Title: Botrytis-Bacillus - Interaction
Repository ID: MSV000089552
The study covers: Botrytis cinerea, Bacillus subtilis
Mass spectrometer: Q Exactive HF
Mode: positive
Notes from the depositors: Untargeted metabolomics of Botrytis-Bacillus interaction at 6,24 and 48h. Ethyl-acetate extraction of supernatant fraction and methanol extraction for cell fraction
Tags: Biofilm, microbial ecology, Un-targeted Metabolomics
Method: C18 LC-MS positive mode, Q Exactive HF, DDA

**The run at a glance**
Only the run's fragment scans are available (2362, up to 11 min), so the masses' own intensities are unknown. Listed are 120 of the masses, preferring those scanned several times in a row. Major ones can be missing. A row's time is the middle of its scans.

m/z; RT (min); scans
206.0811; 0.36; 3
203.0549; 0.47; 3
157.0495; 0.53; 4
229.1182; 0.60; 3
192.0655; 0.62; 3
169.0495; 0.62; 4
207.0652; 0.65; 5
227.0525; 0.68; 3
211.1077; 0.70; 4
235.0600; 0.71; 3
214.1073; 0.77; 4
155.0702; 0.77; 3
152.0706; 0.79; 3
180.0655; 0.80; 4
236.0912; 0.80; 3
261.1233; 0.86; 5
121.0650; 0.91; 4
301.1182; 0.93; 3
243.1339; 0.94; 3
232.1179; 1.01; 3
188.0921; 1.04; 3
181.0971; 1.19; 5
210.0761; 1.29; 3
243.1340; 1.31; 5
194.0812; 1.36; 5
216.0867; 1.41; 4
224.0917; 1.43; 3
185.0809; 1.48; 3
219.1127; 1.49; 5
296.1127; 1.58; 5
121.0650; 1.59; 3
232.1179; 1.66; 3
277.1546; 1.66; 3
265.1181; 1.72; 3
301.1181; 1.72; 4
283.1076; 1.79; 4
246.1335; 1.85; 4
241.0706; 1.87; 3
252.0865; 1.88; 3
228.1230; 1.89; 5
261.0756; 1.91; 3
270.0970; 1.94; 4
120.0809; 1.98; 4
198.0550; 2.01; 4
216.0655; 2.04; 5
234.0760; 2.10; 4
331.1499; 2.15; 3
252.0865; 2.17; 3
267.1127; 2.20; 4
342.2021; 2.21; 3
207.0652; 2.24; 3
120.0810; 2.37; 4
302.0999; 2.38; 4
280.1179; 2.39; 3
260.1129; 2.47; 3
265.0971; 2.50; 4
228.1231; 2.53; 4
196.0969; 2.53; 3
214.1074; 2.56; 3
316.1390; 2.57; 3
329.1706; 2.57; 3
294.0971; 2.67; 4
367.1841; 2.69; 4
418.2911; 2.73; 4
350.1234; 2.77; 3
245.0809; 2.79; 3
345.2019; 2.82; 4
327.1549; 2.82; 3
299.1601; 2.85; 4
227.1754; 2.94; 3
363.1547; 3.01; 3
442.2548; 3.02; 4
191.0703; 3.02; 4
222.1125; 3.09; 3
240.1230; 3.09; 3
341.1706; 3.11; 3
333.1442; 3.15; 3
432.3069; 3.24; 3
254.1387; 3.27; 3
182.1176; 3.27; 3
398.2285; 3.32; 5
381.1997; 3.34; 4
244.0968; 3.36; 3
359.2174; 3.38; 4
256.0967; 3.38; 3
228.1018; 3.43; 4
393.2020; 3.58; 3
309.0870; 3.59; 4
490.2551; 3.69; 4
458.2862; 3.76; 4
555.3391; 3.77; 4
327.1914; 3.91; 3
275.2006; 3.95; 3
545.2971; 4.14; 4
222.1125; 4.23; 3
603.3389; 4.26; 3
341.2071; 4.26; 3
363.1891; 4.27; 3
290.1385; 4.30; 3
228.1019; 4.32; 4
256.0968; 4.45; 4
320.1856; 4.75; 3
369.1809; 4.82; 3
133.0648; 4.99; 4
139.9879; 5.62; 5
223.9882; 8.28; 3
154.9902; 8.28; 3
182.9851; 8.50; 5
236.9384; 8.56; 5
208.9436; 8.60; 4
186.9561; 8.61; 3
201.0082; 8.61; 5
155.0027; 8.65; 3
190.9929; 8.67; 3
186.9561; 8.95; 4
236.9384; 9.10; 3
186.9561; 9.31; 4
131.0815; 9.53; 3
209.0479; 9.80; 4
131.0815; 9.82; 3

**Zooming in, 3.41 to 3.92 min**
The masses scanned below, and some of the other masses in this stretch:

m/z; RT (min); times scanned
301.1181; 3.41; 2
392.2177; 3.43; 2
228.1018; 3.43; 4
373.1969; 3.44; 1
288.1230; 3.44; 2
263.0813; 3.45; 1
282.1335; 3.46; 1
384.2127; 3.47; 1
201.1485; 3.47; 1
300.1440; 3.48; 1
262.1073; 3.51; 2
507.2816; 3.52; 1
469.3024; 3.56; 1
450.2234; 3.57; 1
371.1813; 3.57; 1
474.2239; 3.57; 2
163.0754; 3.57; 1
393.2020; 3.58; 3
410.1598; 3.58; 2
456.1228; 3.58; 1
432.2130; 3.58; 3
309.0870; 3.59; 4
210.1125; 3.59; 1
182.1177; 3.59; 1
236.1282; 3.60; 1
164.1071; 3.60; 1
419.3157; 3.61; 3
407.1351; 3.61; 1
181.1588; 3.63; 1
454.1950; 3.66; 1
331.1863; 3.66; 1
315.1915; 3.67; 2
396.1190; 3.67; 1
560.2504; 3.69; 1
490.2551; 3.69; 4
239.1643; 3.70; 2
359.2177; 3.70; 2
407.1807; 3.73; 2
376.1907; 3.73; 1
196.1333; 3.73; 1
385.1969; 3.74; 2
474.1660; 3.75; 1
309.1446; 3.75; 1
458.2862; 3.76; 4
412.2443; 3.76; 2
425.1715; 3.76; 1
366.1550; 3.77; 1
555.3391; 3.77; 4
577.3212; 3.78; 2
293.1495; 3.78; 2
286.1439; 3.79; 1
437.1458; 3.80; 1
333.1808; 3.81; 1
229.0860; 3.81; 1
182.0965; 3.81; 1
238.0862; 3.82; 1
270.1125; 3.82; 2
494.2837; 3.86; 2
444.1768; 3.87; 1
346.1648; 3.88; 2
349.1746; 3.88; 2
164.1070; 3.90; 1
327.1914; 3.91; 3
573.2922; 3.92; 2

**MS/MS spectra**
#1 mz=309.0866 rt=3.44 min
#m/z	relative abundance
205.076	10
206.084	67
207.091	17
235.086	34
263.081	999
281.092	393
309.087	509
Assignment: Ion formula C17H13N2O4+; adduct and structure open.

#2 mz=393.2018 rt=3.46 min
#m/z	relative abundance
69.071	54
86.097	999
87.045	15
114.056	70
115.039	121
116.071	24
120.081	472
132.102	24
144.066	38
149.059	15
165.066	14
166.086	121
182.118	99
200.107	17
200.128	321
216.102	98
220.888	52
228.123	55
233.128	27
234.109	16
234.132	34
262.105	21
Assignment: C20H29N2O6+; most likely C20H28N2O6 as [M+H]+. No structure assigned. Estimated probability 0.94.
Ranked candidates for C20H28N2O6 [M+H]+: CC(C)CC(NC(=O)C(Cc1ccccc1)NC(=O)CCCC(=O)O)C(=O)O (in silico) 16% | other 84%
Peak assignments: 228.123 C11H18NO4+ | 216.102 C13H14NO2+ | 200.128 C10H18NO3+ | 182.118 C10H16NO2+ | 166.086 C9H12NO2+ | 120.081 C8H10N+ | 115.039 C5H7O3+ | 114.056 C5H8NO2+ | 86.097 C5H12N+ | 69.071 C5H9+

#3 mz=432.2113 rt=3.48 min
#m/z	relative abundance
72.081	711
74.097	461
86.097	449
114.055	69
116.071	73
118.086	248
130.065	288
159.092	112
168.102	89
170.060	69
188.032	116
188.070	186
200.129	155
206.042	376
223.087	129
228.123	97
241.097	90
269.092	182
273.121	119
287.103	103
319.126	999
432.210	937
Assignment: Fragments with one fitting formula: 159.092 C10H11N2+, 130.065 C9H8N+, 118.086 C5H12NO2+, 116.071 C5H10NO2+, 114.055 C5H8NO2+, 86.097 C5H12N+, 74.097 C4H12N+, 72.081 C4H10N+.

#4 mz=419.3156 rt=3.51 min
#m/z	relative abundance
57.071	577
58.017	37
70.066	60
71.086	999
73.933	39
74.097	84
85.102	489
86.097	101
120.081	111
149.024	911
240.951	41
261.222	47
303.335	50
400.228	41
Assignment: Fragments with one fitting formula: 120.081 C8H10N+, 86.097 C5H12N+, 85.102 C6H13+, 71.086 C5H11+, 70.066 C4H8N+.

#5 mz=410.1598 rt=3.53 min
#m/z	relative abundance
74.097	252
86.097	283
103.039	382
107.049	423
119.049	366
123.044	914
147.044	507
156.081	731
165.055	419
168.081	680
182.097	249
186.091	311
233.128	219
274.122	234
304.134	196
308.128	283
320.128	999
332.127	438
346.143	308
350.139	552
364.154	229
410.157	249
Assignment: Ion formula C23H24NO6+; adduct and structure open. Estimated probability 0.99.
Peak assignments: 410.157 precursor | 364.154 C22H22NO4+ | 350.139 C21H20NO4+ | 332.127 C18H20O6+• | 320.128 C20H18NO3+ | 308.128 C19H18NO3+ | 304.134 C20H18NO2+ | 186.091 C12H12NO+ | 182.097 C13H12N+ | 168.081 C12H10N+ | 165.055 C9H9O3+ | 156.081 C11H10N+ | 147.044 C9H7O2+ | 123.044 C7H7O2+ | 119.049 C8H7O+ | 107.049 C7H7O+ | 103.039 C4H7O3+ | 86.097 C5H12N+ | 74.097 C4H12N+

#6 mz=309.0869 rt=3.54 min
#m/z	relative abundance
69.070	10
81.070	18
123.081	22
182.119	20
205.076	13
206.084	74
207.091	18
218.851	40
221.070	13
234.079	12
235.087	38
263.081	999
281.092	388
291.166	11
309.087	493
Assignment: Ion formula C17H13N2O4+; adduct and structure open. Possibly formed in the source. Estimated probability 1.00.
Peak assignments: 309.087 precursor | 281.092 C16H13N2O3+ | 263.081 C16H11N2O2+

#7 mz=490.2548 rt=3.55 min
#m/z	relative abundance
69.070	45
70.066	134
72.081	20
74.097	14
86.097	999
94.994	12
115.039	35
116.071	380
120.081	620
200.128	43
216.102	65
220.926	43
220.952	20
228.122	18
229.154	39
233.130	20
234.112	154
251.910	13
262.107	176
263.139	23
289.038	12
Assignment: Ion formula C25H36N3O7+; adduct and structure open. Estimated probability 0.99.
Peak assignments: 216.102 C13H14NO2+ | 200.128 C10H18NO3+ | 120.081 C8H10N+ | 116.071 C5H10NO2+ | 86.097 C5H12N+ | 70.066 C4H8N+ | 69.070 C5H9+

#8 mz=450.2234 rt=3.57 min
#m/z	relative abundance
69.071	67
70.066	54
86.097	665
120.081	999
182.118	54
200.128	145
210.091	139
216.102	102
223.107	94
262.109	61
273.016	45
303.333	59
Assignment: C22H32N3O7+; most likely C22H31N3O7 as [M+H]+. No structure assigned. Estimated probability 0.92.
Peak assignments: 262.109 C14H16NO4+ | 223.107 C11H15N2O3+ | 216.102 C13H14NO2+ | 182.118 C10H16NO2+ | 120.081 C8H10N+ | 86.097 C5H12N+ | 70.066 C4H8N+ | 69.071 C5H9+

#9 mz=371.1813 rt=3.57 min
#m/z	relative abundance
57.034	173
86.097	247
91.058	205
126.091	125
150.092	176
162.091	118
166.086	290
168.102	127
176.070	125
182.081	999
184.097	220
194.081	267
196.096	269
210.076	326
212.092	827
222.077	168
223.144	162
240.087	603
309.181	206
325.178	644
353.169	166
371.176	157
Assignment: C17H27N2O7+; most likely C17H26N2O7 as [M+H]+. No structure assigned. Estimated probability 0.97.
Peak assignments: 309.181 C16H25N2O4+ | 240.087 C11H14NO5+ | 222.077 C11H12NO4+ | 212.092 C10H14NO4+ | 196.096 C10H14NO3+ | 194.081 C10H12NO3+ | 184.097 C9H14NO3+ | 182.081 C9H12NO3+ | 176.070 C10H10NO2+ | 168.102 C9H14NO2+ | 166.086 C9H12NO2+ | 162.091 C10H12NO+ | 150.092 C9H12NO+ | 126.091 C7H12NO+ | 86.097 C5H12N+ | 57.034 C3H5O+

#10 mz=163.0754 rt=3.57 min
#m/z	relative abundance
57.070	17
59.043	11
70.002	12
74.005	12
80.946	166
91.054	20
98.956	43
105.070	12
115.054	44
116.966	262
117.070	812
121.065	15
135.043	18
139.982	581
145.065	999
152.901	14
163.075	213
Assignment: C10H11O2+; most likely C10H10O2 as [M+H]+. No structure assigned. Estimated probability 0.92.
Peak assignments: 163.075 precursor | 145.065 C10H9O+ | 117.070 C9H9+ | 115.054 C9H7+

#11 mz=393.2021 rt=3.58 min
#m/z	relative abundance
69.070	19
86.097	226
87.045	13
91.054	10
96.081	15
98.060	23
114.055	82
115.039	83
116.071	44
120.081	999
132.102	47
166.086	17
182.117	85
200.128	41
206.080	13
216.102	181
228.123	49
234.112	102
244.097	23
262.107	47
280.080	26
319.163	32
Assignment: C20H29N2O6+; most likely C20H28N2O6 as [M+H]+. No structure assigned. Estimated probability 0.97.
Ranked candidates for C20H28N2O6 [M+H]+: CC(C)CC(NC(=O)C(Cc1ccccc1)NC(=O)CCCC(=O)O)C(=O)O (in silico) 16% | other 84%
Peak assignments: 216.102 C13H14NO2+ | 200.128 C10H18NO3+ | 182.117 C10H16NO2+ | 132.102 C6H14NO2+ | 120.081 C8H10N+ | 116.071 C5H10NO2+ | 115.039 C5H7O3+ | 114.055 C5H8NO2+ | 86.097 C5H12N+

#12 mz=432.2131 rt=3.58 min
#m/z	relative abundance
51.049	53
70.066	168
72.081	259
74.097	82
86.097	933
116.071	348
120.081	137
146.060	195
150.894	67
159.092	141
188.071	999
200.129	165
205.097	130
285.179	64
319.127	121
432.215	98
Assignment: C22H30N3O6+; most likely C22H29N3O6 as [M+H]+. No structure assigned. Estimated probability 0.94.
Ranked candidates for C22H29N3O6 [M+H]+: CCC(C)C(NC(=O)CCCC(=O)NC(Cc1c[nH]c2ccccc12)C(=O)O)C(=O)O (in silico) 11% | CCC(C)C(NC(=O)CCCC(=O)O)C(=O)NC(Cc1c[nH]c2ccccc12)C(=O)O (in silico) 5% | other 84%
Peak assignments: 432.215 precursor | 205.097 C11H13N2O2+ | 200.129 C10H18NO3+ | 188.071 C11H10NO2+ | 159.092 C10H11N2+ | 146.060 C9H8NO+ | 120.081 C8H10N+ | 116.071 C5H10NO2+ | 86.097 C5H12N+ | 74.097 C4H12N+ | 72.081 C4H10N+ | 70.066 C4H8N+

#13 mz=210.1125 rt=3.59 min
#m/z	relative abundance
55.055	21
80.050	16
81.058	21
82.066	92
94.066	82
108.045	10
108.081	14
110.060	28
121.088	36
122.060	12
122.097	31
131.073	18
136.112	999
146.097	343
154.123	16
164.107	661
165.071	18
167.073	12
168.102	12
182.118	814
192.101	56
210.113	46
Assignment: C11H16NO3+; most likely C11H15NO3 as [M+H]+. No structure assigned. Estimated probability 0.95. Likely class: Carboxylic acids and derivatives.
Ranked candidates for C11H15NO3 [M+H]+: 2-(2-formylpyrrol-1-yl)-4-methylpentanoic acid, CC(C)CC(C(=O)O)n1cccc1C=O 24% | 2-(2-formylpyrrol-1-yl)-3-methylpentanoic acid, CCC(C)C(C(=O)O)n1cccc1C=O 15% | 6-(5-formyl-1H-pyrrol-2-yl)hexanoic acid, O=Cc1ccc(CCCCCC(=O)O)[nH]1 5% | other 56%
Peak assignments: 210.113 precursor | 192.101 C11H14NO2+ | 182.118 C10H16NO2+ | 164.107 C10H14NO+ | 146.097 C10H12N+ | 136.112 C9H14N+ | 94.066 C6H8N+ | 82.066 C5H8N+

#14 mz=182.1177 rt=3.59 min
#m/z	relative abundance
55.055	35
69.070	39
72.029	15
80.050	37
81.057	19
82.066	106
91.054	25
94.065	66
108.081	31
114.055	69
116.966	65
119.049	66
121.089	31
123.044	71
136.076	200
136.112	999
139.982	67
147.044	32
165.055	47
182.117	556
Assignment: Ion formula C10H16NO2+; adduct and structure open. Possibly formed in the source. Estimated probability 1.00.
Peak assignments: 182.117 precursor | 136.112 C9H14N+ | 136.076 C8H10NO+ | 123.044 C7H7O2+ | 119.049 C8H7O+ | 114.055 C5H8NO2+ | 94.065 C6H8N+ | 82.066 C5H8N+

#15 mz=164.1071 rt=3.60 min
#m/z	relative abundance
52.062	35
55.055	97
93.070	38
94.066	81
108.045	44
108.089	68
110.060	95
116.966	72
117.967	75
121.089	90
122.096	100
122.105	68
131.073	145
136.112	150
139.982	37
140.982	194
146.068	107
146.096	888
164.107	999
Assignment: Ion formula C10H14NO+; adduct and structure open. Possibly formed in the source. Estimated probability 0.96.
Peak assignments: 164.107 precursor | 146.096 C10H12N+ | 136.112 C9H14N+ | 131.073 C9H9N+• | 122.096 C8H12N+ | 121.089 C8H11N+• | 110.060 C6H8NO+ | 108.045 C6H6NO+ | 94.066 C6H8N+ | 93.070 C7H9+ | 55.055 C4H7+

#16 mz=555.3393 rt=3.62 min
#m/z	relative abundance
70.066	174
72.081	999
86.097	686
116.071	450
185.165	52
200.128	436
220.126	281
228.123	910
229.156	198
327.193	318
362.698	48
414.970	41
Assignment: C27H47N4O8+; most likely C27H46N4O8 as [M+H]+. No structure assigned. Estimated probability 0.98.
Peak assignments: 327.193 C16H27N2O5+ | 228.123 C11H18NO4+ | 220.126 C17H16+• | 200.128 C10H18NO3+ | 185.165 C10H21N2O+ | 116.071 C5H10NO2+ | 86.097 C5H12N+ | 72.081 C4H10N+ | 70.066 C4H8N+

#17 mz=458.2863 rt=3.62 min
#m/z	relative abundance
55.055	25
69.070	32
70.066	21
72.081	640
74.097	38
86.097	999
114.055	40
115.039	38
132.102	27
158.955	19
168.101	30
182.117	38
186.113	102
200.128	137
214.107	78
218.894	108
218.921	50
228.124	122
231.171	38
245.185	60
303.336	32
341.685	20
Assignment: C22H40N3O7+; most likely C22H39N3O7 as [M+H]+. No structure assigned. Estimated probability 0.98.
Peak assignments: 228.124 C11H18NO4+ | 214.107 C10H16NO4+ | 186.113 C9H16NO3+ | 114.055 C5H8NO2+ | 86.097 C5H12N+ | 72.081 C4H10N+

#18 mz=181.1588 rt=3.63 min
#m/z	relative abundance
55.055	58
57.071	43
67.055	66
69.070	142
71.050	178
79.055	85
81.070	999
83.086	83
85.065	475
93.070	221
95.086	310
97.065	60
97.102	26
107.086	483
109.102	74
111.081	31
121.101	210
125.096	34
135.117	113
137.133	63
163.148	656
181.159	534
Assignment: Ion formula C12H21O+; adduct and structure open. Estimated probability 1.00.
Peak assignments: 181.159 precursor | 163.148 C12H19+ | 137.133 C10H17+ | 135.117 C10H15+ | 121.101 C9H13+ | 109.102 C8H13+ | 107.086 C8H11+ | 97.065 C6H9O+ | 95.086 C7H11+ | 93.070 C7H9+ | 85.065 C5H9O+ | 83.086 C6H11+ | 81.070 C6H9+ | 79.055 C6H7+ | 71.050 C4H7O+ | 69.070 C5H9+ | 67.055 C5H7+ | 57.071 C4H9+ | 55.055 C4H7+

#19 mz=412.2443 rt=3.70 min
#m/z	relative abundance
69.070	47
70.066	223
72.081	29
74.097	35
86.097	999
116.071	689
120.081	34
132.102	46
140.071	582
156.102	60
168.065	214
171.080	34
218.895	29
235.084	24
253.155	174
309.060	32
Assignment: C20H34N3O6+; most likely C20H33N3O6 as [M+H]+. No structure assigned. Estimated probability 0.96.
Peak assignments: 253.155 C13H21N2O3+ | 168.065 C8H10NO3+ | 156.102 C8H14NO2+ | 140.071 C7H10NO2+ | 132.102 C6H14NO2+ | 116.071 C5H10NO2+ | 86.097 C5H12N+ | 70.066 C4H8N+ | 69.070 C5H9+

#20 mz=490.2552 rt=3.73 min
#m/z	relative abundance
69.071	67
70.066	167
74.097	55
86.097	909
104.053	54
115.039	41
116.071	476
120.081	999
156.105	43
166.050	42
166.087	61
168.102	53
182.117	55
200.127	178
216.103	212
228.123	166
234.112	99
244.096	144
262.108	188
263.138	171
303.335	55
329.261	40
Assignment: C25H36N3O7+; most likely C25H35N3O7 as [M+H]+. No structure assigned. Estimated probability 0.96.
Ranked candidates for C25H35N3O7 [M+H]+: CCC(C)C(NC(=O)C(Cc1ccccc1)NC(=O)CCCC(=O)O)C(=O)N1CCCC1C(=O)O (in silico) 22% | other 78%
Peak assignments: 262.108 C14H16NO4+ | 244.096 C14H14NO3+ | 234.112 C13H16NO3+ | 228.123 C11H18NO4+ | 216.103 C13H14NO2+ | 168.102 C9H14NO2+ | 166.087 C9H12NO2+ | 166.050 C8H8NO3+ | 120.081 C8H10N+ | 116.071 C5H10NO2+ | 115.039 C5H7O3+ | 86.097 C5H12N+ | 74.097 C4H12N+ | 70.066 C4H8N+ | 69.071 C5H9+

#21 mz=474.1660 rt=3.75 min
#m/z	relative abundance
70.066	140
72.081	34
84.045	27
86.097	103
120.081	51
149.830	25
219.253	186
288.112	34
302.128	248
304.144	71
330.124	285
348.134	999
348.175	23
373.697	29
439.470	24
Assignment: Fragments with one fitting formula: 120.081 C8H10N+, 86.097 C5H12N+.

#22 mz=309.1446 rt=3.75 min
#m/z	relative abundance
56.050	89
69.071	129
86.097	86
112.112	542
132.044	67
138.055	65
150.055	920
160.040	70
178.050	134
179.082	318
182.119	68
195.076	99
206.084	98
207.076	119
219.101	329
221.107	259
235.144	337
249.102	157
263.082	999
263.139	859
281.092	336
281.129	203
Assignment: C15H21N2O5+; most likely C15H20N2O5 as [M+H]+. No structure assigned. Estimated probability 0.93.
Peak assignments: 263.139 C14H19N2O3+ | 235.144 C13H19N2O2+ | 207.076 C10H11N2O3+ | 195.076 C9H11N2O3+ | 182.119 C10H16NO2+ | 179.082 C9H11N2O2+ | 178.050 C9H8NO3+ | 160.040 C9H6NO2+ | 150.055 C8H8NO2+ | 138.055 C7H8NO2+ | 132.044 C8H6NO+ | 112.112 C7H14N+ | 86.097 C5H12N+ | 69.071 C5H9+ | 56.050 C3H6N+

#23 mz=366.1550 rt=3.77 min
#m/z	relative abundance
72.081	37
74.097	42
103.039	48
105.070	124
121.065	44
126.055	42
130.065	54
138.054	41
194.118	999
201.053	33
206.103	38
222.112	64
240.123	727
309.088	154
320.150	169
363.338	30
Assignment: Ion formula C18H24NO7+; adduct and structure open. Estimated probability 0.96. Likely class: Carboxylic acids and derivatives.
Peak assignments: 320.150 C17H22NO5+ | 240.123 C12H18NO4+ | 222.112 C12H16NO3+ | 194.118 C11H16NO2+ | 130.065 C9H8N+ | 126.055 C6H8NO2+ | 121.065 C8H9O+ | 105.070 C8H9+ | 103.039 C4H7O3+ | 74.097 C4H12N+

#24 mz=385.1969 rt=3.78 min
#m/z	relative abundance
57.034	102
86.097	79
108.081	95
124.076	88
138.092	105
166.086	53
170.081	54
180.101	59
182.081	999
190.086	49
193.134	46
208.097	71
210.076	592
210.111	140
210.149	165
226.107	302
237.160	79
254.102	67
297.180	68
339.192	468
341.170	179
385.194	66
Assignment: C18H29N2O7+; most likely C18H28N2O7 as [M+H]+. No structure assigned. Estimated probability 0.96.
Peak assignments: 385.194 precursor | 339.192 C17H27N2O5+ | 254.102 C12H16NO5+ | 237.160 C13H21N2O2+ | 226.107 C11H16NO4+ | 210.149 C12H20NO2+ | 210.076 C10H12NO4+ | 208.097 C11H14NO3+ | 193.134 C11H17N2O+ | 190.086 C11H12NO2+ | 182.081 C9H12NO3+ | 166.086 C9H12NO2+ | 138.092 C8H12NO+ | 124.076 C7H10NO+ | 108.081 C7H10N+ | 86.097 C5H12N+ | 57.034 C3H5O+

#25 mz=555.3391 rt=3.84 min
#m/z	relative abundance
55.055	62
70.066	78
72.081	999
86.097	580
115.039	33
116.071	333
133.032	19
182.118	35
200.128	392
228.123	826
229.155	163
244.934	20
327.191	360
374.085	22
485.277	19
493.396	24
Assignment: C27H47N4O8+; most likely C27H46N4O8 as [M+H]+. No structure assigned. Estimated probability 0.98. Likely class: Carboxylic acids and derivatives.
Peak assignments: 327.191 C16H27N2O5+ | 229.155 C11H21N2O3+ | 228.123 C11H18NO4+ | 200.128 C10H18NO3+ | 116.071 C5H10NO2+ | 86.097 C5H12N+ | 72.081 C4H10N+ | 70.066 C4H8N+ | 55.055 C4H7+

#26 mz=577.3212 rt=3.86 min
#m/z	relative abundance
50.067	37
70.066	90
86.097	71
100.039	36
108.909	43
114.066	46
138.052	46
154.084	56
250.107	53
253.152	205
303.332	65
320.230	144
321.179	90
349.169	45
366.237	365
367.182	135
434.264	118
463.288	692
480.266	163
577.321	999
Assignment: This mass peaks at the same time as that of scan 16, and together they fit one molecule, C27H46N4O8, as [M+H]+ there and [M+Na]+ here. That would make the ion C27H46N4NaO8+.
Peak assignments: 577.321 precursor | 434.264 C21H37N3NaO5+ | 367.182 C13H27N4O8+ | 366.237 C17H33N3NaO4+ | 321.179 C15H26N2NaO4+ | 250.107 C13H16NO4+ | 154.084 C6H13NNaO2+ | 114.066 C4H8N3O+ | 100.039 C4H6NO2+ | 86.097 C5H12N+ | 70.066 C4H8N+

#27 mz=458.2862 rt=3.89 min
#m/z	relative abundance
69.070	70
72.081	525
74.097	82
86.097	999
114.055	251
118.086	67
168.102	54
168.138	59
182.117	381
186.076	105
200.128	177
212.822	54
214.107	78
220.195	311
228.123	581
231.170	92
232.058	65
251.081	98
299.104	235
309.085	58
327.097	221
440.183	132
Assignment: C22H40N3O7+; most likely C22H39N3O7 as [M+H]+. No structure assigned. Estimated probability 0.93.
Peak assignments: 251.081 C15H11N2O2+ | 232.058 C7H10N3O6+ | 228.123 C11H18NO4+ | 214.107 C10H16NO4+ | 186.076 C8H12NO4+ | 182.117 C10H16NO2+ | 168.138 C10H18NO+ | 168.102 C9H14NO2+ | 118.086 C5H12NO2+ | 114.055 C5H8NO2+ | 86.097 C5H12N+ | 74.097 C4H12N+ | 72.081 C4H10N+ | 69.070 C5H9+

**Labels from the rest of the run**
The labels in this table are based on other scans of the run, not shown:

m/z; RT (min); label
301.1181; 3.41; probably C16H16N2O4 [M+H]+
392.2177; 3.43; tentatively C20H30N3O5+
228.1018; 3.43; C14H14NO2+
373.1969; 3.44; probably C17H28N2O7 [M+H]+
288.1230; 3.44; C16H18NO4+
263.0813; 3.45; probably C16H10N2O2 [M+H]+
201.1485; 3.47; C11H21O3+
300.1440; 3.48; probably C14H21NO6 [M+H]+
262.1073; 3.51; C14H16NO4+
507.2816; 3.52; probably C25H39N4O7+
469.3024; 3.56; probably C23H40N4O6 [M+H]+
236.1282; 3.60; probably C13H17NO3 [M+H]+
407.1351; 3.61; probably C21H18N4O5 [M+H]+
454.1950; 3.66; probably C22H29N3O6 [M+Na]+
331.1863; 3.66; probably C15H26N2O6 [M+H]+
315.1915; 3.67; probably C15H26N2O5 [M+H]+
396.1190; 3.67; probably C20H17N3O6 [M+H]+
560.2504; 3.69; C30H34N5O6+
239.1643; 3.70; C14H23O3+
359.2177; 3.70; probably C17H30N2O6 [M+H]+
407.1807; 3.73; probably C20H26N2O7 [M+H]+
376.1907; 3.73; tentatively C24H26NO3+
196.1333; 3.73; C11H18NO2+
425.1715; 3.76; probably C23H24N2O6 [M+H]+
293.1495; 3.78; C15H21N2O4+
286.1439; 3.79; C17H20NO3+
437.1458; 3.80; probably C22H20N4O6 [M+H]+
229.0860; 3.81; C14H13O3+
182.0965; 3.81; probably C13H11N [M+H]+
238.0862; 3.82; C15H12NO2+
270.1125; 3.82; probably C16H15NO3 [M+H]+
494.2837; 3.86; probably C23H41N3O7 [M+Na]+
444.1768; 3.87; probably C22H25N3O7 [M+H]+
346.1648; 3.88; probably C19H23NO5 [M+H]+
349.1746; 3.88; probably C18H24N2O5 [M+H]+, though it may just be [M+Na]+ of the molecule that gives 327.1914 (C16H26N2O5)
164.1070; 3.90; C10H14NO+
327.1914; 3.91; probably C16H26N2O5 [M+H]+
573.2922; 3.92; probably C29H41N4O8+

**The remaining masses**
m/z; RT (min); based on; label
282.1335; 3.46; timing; probably [M+H-H2O]+ of the molecule that gives 300.1440 (C14H21NO6)
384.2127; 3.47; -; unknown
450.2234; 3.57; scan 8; probably C22H31N3O7 [M+H]+
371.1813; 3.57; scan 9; probably C17H26N2O7 [M+H]+
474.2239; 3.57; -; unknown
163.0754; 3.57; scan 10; probably C10H10O2 [M+H]+
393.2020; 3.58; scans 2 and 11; probably C20H28N2O6 [M+H]+
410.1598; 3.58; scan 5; C23H24NO6+
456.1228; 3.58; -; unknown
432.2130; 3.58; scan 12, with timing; probably [M+H]+ of the molecule that gives 454.1950 (C22H29N3O6)
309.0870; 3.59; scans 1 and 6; probably C17H13N2O4+
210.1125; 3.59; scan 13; probably C11H15NO3 [M+H]+
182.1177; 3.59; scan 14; C10H16NO2+
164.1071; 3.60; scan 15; C10H14NO+
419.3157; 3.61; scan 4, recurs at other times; unknown (perhaps background, or a peak's tail)
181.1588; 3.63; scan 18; C12H21O+
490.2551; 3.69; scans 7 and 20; probably C25H35N3O7 [M+H]+
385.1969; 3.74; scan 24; probably C18H28N2O7 [M+H]+
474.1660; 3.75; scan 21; unknown
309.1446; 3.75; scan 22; probably C15H20N2O5 [M+H]+
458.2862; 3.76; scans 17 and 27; probably C22H39N3O7 [M+H]+
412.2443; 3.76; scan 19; probably C20H33N3O6 [M+H]+
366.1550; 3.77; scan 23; C18H24NO7+
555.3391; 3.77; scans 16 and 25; probably C27H46N4O8 [M+H]+
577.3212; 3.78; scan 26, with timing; probably [M+Na]+ of the molecule that gives 555.3391 (C27H46N4O8)
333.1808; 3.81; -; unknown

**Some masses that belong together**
- At 3.48 min, 2 masses probably come from one molecule, C14H21NO6: 300.1440 [M+H]+ and 282.1335 [M+H-H2O]+.
- At 3.66 min, 2 masses probably come from one molecule, C22H29N3O6: 454.1950 [M+Na]+ and 432.2130 [M+H]+.
- At 3.77 min, 2 masses probably come from one molecule, C27H46N4O8: 555.3391 [M+H]+ and 577.3212 [M+Na]+.